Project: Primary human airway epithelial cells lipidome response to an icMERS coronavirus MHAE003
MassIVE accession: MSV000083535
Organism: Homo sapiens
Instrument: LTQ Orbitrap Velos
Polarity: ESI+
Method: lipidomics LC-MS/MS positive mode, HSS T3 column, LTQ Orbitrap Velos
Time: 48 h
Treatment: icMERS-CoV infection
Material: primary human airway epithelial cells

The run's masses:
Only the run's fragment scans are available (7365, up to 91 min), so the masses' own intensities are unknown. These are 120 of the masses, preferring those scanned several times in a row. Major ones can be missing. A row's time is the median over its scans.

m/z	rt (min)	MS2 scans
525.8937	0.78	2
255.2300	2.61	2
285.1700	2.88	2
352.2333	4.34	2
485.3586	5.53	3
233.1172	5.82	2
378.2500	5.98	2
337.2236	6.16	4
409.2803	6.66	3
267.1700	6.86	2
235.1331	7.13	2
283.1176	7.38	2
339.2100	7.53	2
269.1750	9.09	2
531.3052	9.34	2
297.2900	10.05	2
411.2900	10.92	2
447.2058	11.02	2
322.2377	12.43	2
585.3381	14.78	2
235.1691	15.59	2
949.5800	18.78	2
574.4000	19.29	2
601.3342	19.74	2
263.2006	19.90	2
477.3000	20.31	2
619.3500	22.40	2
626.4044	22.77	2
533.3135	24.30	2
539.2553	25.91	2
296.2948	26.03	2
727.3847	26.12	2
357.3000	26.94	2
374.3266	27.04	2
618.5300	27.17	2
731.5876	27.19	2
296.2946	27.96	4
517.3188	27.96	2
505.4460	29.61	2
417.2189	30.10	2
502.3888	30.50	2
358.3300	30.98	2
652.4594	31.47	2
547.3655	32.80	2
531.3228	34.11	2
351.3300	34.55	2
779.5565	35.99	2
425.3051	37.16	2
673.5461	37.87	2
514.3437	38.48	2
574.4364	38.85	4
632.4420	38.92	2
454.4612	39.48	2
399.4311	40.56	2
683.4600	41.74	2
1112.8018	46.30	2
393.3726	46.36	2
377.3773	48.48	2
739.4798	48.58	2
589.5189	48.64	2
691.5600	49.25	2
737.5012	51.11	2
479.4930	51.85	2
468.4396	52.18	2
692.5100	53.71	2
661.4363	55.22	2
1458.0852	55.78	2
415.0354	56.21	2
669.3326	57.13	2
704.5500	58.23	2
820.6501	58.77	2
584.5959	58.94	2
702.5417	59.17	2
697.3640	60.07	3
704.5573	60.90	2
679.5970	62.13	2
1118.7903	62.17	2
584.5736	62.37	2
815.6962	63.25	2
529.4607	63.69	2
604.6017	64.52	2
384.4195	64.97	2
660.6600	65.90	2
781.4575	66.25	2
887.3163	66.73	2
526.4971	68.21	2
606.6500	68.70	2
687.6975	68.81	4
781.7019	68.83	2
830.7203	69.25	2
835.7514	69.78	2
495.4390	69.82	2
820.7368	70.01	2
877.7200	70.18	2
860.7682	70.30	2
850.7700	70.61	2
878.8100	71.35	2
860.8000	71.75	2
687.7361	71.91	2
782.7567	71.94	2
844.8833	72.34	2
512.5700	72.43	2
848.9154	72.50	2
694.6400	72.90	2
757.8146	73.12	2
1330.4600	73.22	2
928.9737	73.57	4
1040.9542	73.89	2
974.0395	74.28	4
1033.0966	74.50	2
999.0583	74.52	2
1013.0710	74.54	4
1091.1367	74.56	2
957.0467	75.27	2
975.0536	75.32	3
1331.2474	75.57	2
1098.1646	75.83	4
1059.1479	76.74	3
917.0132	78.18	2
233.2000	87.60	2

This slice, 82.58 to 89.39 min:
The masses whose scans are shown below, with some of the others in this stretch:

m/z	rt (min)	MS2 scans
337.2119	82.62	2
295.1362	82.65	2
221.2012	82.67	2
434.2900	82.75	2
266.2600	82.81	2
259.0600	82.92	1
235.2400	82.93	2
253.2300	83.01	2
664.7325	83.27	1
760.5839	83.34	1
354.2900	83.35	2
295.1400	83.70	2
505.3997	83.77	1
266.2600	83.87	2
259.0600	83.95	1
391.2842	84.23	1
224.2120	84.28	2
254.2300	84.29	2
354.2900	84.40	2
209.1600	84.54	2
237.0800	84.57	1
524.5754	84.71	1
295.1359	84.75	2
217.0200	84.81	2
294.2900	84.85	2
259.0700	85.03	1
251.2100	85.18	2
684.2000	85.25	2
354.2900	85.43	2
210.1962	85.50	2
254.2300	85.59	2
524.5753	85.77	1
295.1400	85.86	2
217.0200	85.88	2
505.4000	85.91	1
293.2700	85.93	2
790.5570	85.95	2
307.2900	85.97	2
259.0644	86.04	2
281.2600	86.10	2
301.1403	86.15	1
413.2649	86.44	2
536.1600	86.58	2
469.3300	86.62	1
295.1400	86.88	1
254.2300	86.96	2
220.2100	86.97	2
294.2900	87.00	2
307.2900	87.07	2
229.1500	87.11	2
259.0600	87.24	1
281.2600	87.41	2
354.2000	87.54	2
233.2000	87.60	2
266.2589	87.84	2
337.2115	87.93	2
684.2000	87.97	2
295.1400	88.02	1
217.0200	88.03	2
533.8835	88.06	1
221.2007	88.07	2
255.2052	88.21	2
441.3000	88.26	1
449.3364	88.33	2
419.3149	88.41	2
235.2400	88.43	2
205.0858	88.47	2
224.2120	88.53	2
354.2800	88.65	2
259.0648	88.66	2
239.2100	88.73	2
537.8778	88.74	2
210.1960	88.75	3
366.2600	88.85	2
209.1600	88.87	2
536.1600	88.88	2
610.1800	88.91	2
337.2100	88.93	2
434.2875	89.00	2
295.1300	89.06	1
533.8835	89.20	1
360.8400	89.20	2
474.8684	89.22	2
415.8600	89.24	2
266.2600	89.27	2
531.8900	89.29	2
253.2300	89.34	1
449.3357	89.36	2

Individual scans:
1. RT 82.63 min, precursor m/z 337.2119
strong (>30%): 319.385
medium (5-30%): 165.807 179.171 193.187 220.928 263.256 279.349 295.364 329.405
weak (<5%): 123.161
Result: Tentative composition C18H29N2O4+. Some main peaks are unassigned, so the spectrum may be mixed.

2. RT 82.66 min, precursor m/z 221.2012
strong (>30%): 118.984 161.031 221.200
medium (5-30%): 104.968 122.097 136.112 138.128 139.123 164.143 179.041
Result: Tentative composition C14H25N2+. Another ion of the same compound would help confirm this.

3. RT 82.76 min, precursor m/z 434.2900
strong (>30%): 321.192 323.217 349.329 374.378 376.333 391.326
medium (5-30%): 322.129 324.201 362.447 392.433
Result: Tentative composition C25H40NO5+. This scan alone may not settle the call. Some main peaks are unassigned, so the spectrum may be mixed.

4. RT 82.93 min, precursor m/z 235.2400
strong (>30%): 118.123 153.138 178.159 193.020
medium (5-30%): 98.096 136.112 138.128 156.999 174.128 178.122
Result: Possibly a dimer of the ion at 118.123. Small ions: 118.123 C6H16NO+. Formula: undetermined. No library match.

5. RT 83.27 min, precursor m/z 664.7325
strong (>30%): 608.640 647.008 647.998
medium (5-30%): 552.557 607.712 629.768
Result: Likely inorganic or metal-containing ion.

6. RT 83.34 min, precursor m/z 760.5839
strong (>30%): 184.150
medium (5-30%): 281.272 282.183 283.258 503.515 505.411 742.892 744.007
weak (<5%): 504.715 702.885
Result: Ion formula C42H83NO8P+; adduct and structure open. Some main peaks are unassigned, so the spectrum may be mixed.

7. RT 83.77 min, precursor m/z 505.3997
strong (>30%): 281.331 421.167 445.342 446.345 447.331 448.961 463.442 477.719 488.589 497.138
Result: Tentative composition C30H53N2O4+. Some main peaks are unassigned, so the spectrum may be mixed.

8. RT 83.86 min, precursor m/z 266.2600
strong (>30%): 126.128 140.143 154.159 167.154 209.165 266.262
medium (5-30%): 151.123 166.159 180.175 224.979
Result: Small ions: 167.154 C10H19N2+, 154.159 C10H20N+, 151.123 C9H15N2+, 140.143 C9H18N+, 126.128 C8H16N+. Formula: undetermined. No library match.

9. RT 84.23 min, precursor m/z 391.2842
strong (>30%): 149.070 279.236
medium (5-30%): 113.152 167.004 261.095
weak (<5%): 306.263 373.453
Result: Tentative composition C24H39O4+. This scan alone may not settle the call. Some main peaks are unassigned, so the spectrum may be mixed.

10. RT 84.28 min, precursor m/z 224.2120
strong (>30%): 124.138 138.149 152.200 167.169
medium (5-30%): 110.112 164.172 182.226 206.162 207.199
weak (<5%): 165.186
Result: Ion formula C13H26N3+; adduct and structure open. This scan alone may not settle the call. Some main peaks are unassigned, so the spectrum may be mixed.

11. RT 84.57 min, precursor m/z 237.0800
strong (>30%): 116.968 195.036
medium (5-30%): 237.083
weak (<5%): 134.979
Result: Likely inorganic or metal-containing ion.

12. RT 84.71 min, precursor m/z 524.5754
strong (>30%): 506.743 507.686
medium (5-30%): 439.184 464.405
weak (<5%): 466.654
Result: Tentative composition C35H74NO+.

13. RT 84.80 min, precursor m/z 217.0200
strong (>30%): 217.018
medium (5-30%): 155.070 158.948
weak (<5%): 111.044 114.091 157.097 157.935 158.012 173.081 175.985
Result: Formula: undetermined. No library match.

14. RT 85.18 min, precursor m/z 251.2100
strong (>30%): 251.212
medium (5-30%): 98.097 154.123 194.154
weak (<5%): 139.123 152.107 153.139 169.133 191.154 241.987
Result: Small ions: 153.139 C9H17N2+, 98.097 C6H12N+. Ranked ion formulas (unconfirmed): C15H27N2O+, score 0.85. The first would be C15H26N2O as [M+H]+. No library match.

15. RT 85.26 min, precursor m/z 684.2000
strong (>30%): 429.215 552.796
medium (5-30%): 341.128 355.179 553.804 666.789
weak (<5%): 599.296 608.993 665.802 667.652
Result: Likely siloxane background ion. This scan alone may not settle the call.

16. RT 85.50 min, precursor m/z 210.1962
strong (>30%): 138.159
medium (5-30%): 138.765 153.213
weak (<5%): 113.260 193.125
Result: Ion formula C12H24N3+; adduct and structure open. This scan alone may not settle the call. Some main peaks are unassigned, so the spectrum may be mixed.

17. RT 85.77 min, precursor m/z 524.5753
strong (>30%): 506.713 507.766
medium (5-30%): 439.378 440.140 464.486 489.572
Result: Tentative composition C35H74NO+.

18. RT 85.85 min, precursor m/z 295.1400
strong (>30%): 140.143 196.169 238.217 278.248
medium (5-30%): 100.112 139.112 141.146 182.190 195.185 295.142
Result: Small ions: 140.143 C9H18N+, 100.112 C6H14N+. Formula: undetermined. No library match.

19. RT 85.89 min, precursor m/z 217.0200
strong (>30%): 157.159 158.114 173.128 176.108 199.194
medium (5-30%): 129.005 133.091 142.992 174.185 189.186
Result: Formula: undetermined. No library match.

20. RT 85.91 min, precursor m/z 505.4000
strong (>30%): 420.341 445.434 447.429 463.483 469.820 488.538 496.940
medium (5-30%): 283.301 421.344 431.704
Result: Tentative composition C30H53N2O4+. This scan alone may not settle the call.

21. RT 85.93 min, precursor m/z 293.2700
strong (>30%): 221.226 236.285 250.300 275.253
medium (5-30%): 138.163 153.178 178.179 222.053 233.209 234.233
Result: Ion formula C17H33N4+; adduct and structure open. This scan alone may not settle the call. Some main peaks are unassigned, so the spectrum may be mixed.

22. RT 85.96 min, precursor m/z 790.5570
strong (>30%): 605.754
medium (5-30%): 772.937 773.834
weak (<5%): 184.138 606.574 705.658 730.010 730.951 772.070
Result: Ion formula C42H81NO10P+; adduct and structure open. This scan alone may not settle the call. Some main peaks are unassigned, so the spectrum may be mixed.

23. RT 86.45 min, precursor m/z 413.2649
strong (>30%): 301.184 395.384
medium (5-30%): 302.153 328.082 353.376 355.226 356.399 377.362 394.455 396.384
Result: Tentative composition C24H38NaO4+.

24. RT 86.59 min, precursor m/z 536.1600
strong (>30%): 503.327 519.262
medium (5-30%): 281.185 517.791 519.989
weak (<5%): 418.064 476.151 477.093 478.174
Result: Likely siloxane background ion. This scan alone may not settle the call.

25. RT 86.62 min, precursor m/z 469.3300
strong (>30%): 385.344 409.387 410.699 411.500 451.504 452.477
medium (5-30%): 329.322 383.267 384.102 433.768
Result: Tentative composition C30H45O4+. This scan alone may not settle the call.

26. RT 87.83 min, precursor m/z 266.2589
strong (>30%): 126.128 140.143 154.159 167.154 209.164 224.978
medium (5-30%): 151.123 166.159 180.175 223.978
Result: Small ions: 167.154 C10H19N2+, 154.159 C10H20N+, 151.123 C9H15N2+, 140.143 C9H18N+, 126.128 C8H16N+. Ranked ion formulas (unconfirmed): C16H32N3+, score 0.16. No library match.

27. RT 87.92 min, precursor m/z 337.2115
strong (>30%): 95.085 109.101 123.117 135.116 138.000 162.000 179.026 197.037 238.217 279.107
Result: Small ions: 135.116 C10H15+, 123.117 C9H15+, 109.101 C8H13+, 95.085 C7H11+. Formula: undetermined. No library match.

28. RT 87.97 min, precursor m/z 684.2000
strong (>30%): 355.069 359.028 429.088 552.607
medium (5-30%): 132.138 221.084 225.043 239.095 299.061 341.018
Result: Likely siloxane background ion.

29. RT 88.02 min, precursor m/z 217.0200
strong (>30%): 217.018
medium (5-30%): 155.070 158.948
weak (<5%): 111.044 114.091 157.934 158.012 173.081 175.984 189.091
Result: Formula: undetermined. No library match.

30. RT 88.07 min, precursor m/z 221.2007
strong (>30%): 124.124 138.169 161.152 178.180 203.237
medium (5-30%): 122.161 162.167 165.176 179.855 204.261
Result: Tentative composition C14H25N2+. Another ion of the same compound would help confirm this. Some main peaks are unassigned, so the spectrum may be mixed.

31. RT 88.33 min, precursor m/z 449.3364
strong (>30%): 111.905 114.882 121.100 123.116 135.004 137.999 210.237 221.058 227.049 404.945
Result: Tentative composition C26H45N2O4+.

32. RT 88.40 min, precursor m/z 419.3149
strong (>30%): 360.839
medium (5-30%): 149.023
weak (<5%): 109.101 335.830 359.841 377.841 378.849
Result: C26H43O4+; most likely C26H42O4 as [M+H]+. No structure assigned. Some main peaks are unassigned, so the spectrum may be mixed.

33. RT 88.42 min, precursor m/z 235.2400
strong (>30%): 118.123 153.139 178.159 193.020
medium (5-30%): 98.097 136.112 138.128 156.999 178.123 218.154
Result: Possibly a dimer of the ion at 118.123. Small ions: 118.123 C6H16NO+. Formula: undetermined. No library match.

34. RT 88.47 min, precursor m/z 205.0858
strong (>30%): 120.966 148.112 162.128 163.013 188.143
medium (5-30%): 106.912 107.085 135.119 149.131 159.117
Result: Tentative composition C12H13O3+. This scan alone may not settle the call.

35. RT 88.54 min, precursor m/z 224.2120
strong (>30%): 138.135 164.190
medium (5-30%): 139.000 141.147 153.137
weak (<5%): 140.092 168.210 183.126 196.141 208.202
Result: Ion formula C13H26N3+; adduct and structure open. This scan alone may not settle the call. Some main peaks are unassigned, so the spectrum may be mixed.

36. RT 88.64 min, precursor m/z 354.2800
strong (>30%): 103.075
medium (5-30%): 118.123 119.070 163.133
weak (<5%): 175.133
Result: Small ions: 163.133 C8H19O3+, 119.070 C5H11O3+, 118.123 C6H16NO+. Formula: undetermined. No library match.

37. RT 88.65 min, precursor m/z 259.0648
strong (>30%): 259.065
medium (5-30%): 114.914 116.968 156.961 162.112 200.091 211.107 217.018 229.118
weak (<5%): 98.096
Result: Precursor loses C3H6 to 217.018. Formula: undetermined. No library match.

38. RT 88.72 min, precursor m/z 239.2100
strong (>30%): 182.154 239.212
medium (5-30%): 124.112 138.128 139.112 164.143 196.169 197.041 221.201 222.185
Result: Precursor loses NH3 to 222.185, H2O to 221.201. C14H27N2O+; most likely C14H26N2O as [M+H]+. No structure assigned.

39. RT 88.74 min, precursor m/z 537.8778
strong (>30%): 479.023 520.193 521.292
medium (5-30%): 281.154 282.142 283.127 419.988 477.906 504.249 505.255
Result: Likely inorganic or metal-containing ion. This scan alone may not settle the call.

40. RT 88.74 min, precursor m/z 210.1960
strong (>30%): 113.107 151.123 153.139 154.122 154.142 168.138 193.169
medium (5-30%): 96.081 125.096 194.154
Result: Precursor loses NH3 to 193.169, C3H9N to 151.123. C12H24N3+; most likely C12H23N3 as [M+H]+. No structure assigned. This scan alone may not settle the call.

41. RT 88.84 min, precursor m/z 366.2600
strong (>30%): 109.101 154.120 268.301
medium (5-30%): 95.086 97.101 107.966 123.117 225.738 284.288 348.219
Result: Small ions: 123.117 C9H15+, 109.101 C8H13+, 97.101 C7H13+, 95.086 C7H11+. Formula: undetermined. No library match.

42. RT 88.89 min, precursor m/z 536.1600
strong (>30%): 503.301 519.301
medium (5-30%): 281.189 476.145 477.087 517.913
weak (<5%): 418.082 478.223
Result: Likely siloxane background ion. This scan alone may not settle the call.

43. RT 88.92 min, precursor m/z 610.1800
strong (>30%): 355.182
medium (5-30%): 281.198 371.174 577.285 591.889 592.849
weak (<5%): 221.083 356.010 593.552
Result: Likely siloxane background ion. This scan alone may not settle the call.

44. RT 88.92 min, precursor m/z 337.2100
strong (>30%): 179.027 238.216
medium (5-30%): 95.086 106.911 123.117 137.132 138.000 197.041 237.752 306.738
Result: Small ions: 137.132 C10H17+, 123.117 C9H15+, 95.086 C7H11+. Formula: undetermined. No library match.

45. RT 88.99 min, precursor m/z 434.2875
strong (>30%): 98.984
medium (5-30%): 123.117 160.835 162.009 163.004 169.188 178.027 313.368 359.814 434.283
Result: Tentative composition C25H40NO5+. This scan alone may not settle the call. Some main peaks are unassigned, so the spectrum may be mixed.

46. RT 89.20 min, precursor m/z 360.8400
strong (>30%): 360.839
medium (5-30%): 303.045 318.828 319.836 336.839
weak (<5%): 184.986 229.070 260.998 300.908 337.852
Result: Likely inorganic or metal-containing ion.

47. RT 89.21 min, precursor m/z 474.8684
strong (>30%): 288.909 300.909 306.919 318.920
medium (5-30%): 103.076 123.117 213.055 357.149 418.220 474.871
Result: Small ions: 123.117 C9H15+. Formula: undetermined. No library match.

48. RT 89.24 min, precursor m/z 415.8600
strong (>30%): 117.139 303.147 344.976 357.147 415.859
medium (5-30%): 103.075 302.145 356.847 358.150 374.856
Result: Small ions: 117.139 C6H17N2+. Formula: undetermined. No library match.

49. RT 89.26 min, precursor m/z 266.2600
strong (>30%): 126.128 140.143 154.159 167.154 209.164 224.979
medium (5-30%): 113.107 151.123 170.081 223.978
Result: Small ions: 167.154 C10H19N2+, 154.159 C10H20N+, 151.123 C9H15N2+, 140.143 C9H18N+, 126.128 C8H16N+. Formula: undetermined. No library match.

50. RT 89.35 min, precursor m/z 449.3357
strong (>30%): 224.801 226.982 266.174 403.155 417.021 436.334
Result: Tentative composition C26H45N2O4+. This scan alone may not settle the call.

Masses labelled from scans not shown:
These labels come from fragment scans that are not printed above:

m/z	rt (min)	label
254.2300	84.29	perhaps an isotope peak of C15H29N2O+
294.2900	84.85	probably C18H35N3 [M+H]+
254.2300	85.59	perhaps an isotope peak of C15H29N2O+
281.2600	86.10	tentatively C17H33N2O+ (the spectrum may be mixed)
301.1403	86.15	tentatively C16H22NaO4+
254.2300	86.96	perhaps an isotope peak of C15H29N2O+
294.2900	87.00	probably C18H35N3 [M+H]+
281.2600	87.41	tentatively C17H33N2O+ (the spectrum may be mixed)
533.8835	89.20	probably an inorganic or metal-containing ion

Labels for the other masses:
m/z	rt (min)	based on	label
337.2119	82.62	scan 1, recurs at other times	tentatively C18H29N2O4+ (the spectrum may be mixed) (perhaps background, or a peak's tail)
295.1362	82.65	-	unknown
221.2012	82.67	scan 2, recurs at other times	tentatively C14H25N2+ (perhaps background, or a peak's tail)
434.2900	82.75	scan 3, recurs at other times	tentatively C25H40NO5+ (the spectrum may be mixed) (perhaps background, or a peak's tail)
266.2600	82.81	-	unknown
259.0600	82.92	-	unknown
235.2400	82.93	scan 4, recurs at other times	unknown (perhaps background, or a peak's tail)
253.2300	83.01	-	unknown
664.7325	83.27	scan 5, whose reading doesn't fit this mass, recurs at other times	unknown (perhaps background, or a peak's tail)
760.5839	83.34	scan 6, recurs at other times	probably C42H83NO8P+ (the spectrum may be mixed) (perhaps background, or a peak's tail)
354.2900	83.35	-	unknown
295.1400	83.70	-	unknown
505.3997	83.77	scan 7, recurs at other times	tentatively C30H53N2O4+ (the spectrum may be mixed) (perhaps background, or a peak's tail)
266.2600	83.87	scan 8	unknown
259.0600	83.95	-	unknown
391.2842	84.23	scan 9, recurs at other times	tentatively C24H39O4+ (the spectrum may be mixed) (perhaps background, or a peak's tail)
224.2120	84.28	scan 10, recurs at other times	probably C13H26N3+ (the spectrum may be mixed) (perhaps background, or a peak's tail)
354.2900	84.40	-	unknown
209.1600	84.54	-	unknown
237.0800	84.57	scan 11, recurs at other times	probably an inorganic or metal-containing ion (perhaps background, or a peak's tail)
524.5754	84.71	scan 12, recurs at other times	tentatively C35H74NO+ (perhaps background, or a peak's tail)
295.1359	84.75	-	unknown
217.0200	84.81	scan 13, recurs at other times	unknown (perhaps background, or a peak's tail)
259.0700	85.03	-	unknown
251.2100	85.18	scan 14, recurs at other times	unknown (perhaps background, or a peak's tail)
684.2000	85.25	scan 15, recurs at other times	probably a siloxane background ion (perhaps background, or a peak's tail)
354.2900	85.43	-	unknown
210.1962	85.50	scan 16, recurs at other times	probably C12H24N3+ (the spectrum may be mixed) (perhaps background, or a peak's tail)
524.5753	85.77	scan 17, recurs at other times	tentatively C35H74NO+ (perhaps background, or a peak's tail)
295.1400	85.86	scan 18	unknown
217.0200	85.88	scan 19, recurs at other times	unknown (perhaps background, or a peak's tail)
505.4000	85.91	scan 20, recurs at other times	tentatively C30H53N2O4+ (perhaps background, or a peak's tail)
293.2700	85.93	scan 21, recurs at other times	probably C17H33N4+ (the spectrum may be mixed) (perhaps background, or a peak's tail)
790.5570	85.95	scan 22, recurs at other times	probably C42H81NO10P+ (the spectrum may be mixed) (perhaps background, or a peak's tail)
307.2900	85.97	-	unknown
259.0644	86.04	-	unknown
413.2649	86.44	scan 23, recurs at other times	tentatively C24H38NaO4+ (perhaps background, or a peak's tail)
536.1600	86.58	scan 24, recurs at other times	probably a siloxane background ion (perhaps background, or a peak's tail)
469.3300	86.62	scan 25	tentatively C30H45O4+
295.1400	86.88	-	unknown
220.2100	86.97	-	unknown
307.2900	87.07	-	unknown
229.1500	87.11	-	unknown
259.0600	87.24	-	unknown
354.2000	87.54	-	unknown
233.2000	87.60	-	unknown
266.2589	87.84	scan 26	unknown
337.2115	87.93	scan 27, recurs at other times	unknown (perhaps background, or a peak's tail)
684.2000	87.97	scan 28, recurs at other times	probably a siloxane background ion (perhaps background, or a peak's tail)
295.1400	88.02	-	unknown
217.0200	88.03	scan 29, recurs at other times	unknown (perhaps background, or a peak's tail)
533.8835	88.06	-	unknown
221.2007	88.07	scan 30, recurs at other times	tentatively C14H25N2+ (the spectrum may be mixed) (perhaps background, or a peak's tail)
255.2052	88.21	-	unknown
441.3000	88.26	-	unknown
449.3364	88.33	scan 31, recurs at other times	tentatively C26H45N2O4+ (perhaps background, or a peak's tail)
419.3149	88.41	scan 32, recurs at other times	probably C26H42O4 [M+H]+ (the spectrum may be mixed) (perhaps background, or a peak's tail)
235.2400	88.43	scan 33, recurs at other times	unknown (perhaps background, or a peak's tail)
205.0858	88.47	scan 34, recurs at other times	tentatively C12H13O3+ (perhaps background, or a peak's tail)
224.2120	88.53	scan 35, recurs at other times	probably C13H26N3+ (the spectrum may be mixed) (perhaps background, or a peak's tail)
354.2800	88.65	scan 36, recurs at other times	unknown (perhaps background, or a peak's tail)
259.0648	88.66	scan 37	unknown
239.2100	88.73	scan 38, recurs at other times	probably C14H26N2O [M+H]+ (perhaps background, or a peak's tail)
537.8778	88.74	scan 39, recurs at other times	probably an inorganic or metal-containing ion (perhaps background, or a peak's tail)
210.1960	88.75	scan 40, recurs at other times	probably C12H23N3 [M+H]+ (perhaps background, or a peak's tail)
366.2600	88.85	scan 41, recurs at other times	unknown (perhaps background, or a peak's tail)
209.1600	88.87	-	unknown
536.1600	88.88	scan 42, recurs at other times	probably a siloxane background ion (perhaps background, or a peak's tail)
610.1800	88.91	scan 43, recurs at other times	probably a siloxane background ion (perhaps background, or a peak's tail)
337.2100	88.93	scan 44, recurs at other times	unknown (perhaps background, or a peak's tail)
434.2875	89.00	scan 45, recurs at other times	tentatively C25H40NO5+ (the spectrum may be mixed) (perhaps background, or a peak's tail)
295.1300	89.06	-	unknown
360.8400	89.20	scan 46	probably an inorganic or metal-containing ion
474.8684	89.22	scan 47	unknown
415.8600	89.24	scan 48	unknown
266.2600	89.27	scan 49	unknown
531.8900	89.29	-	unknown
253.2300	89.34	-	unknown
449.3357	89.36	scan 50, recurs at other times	tentatively C26H45N2O4+ (perhaps background, or a peak's tail)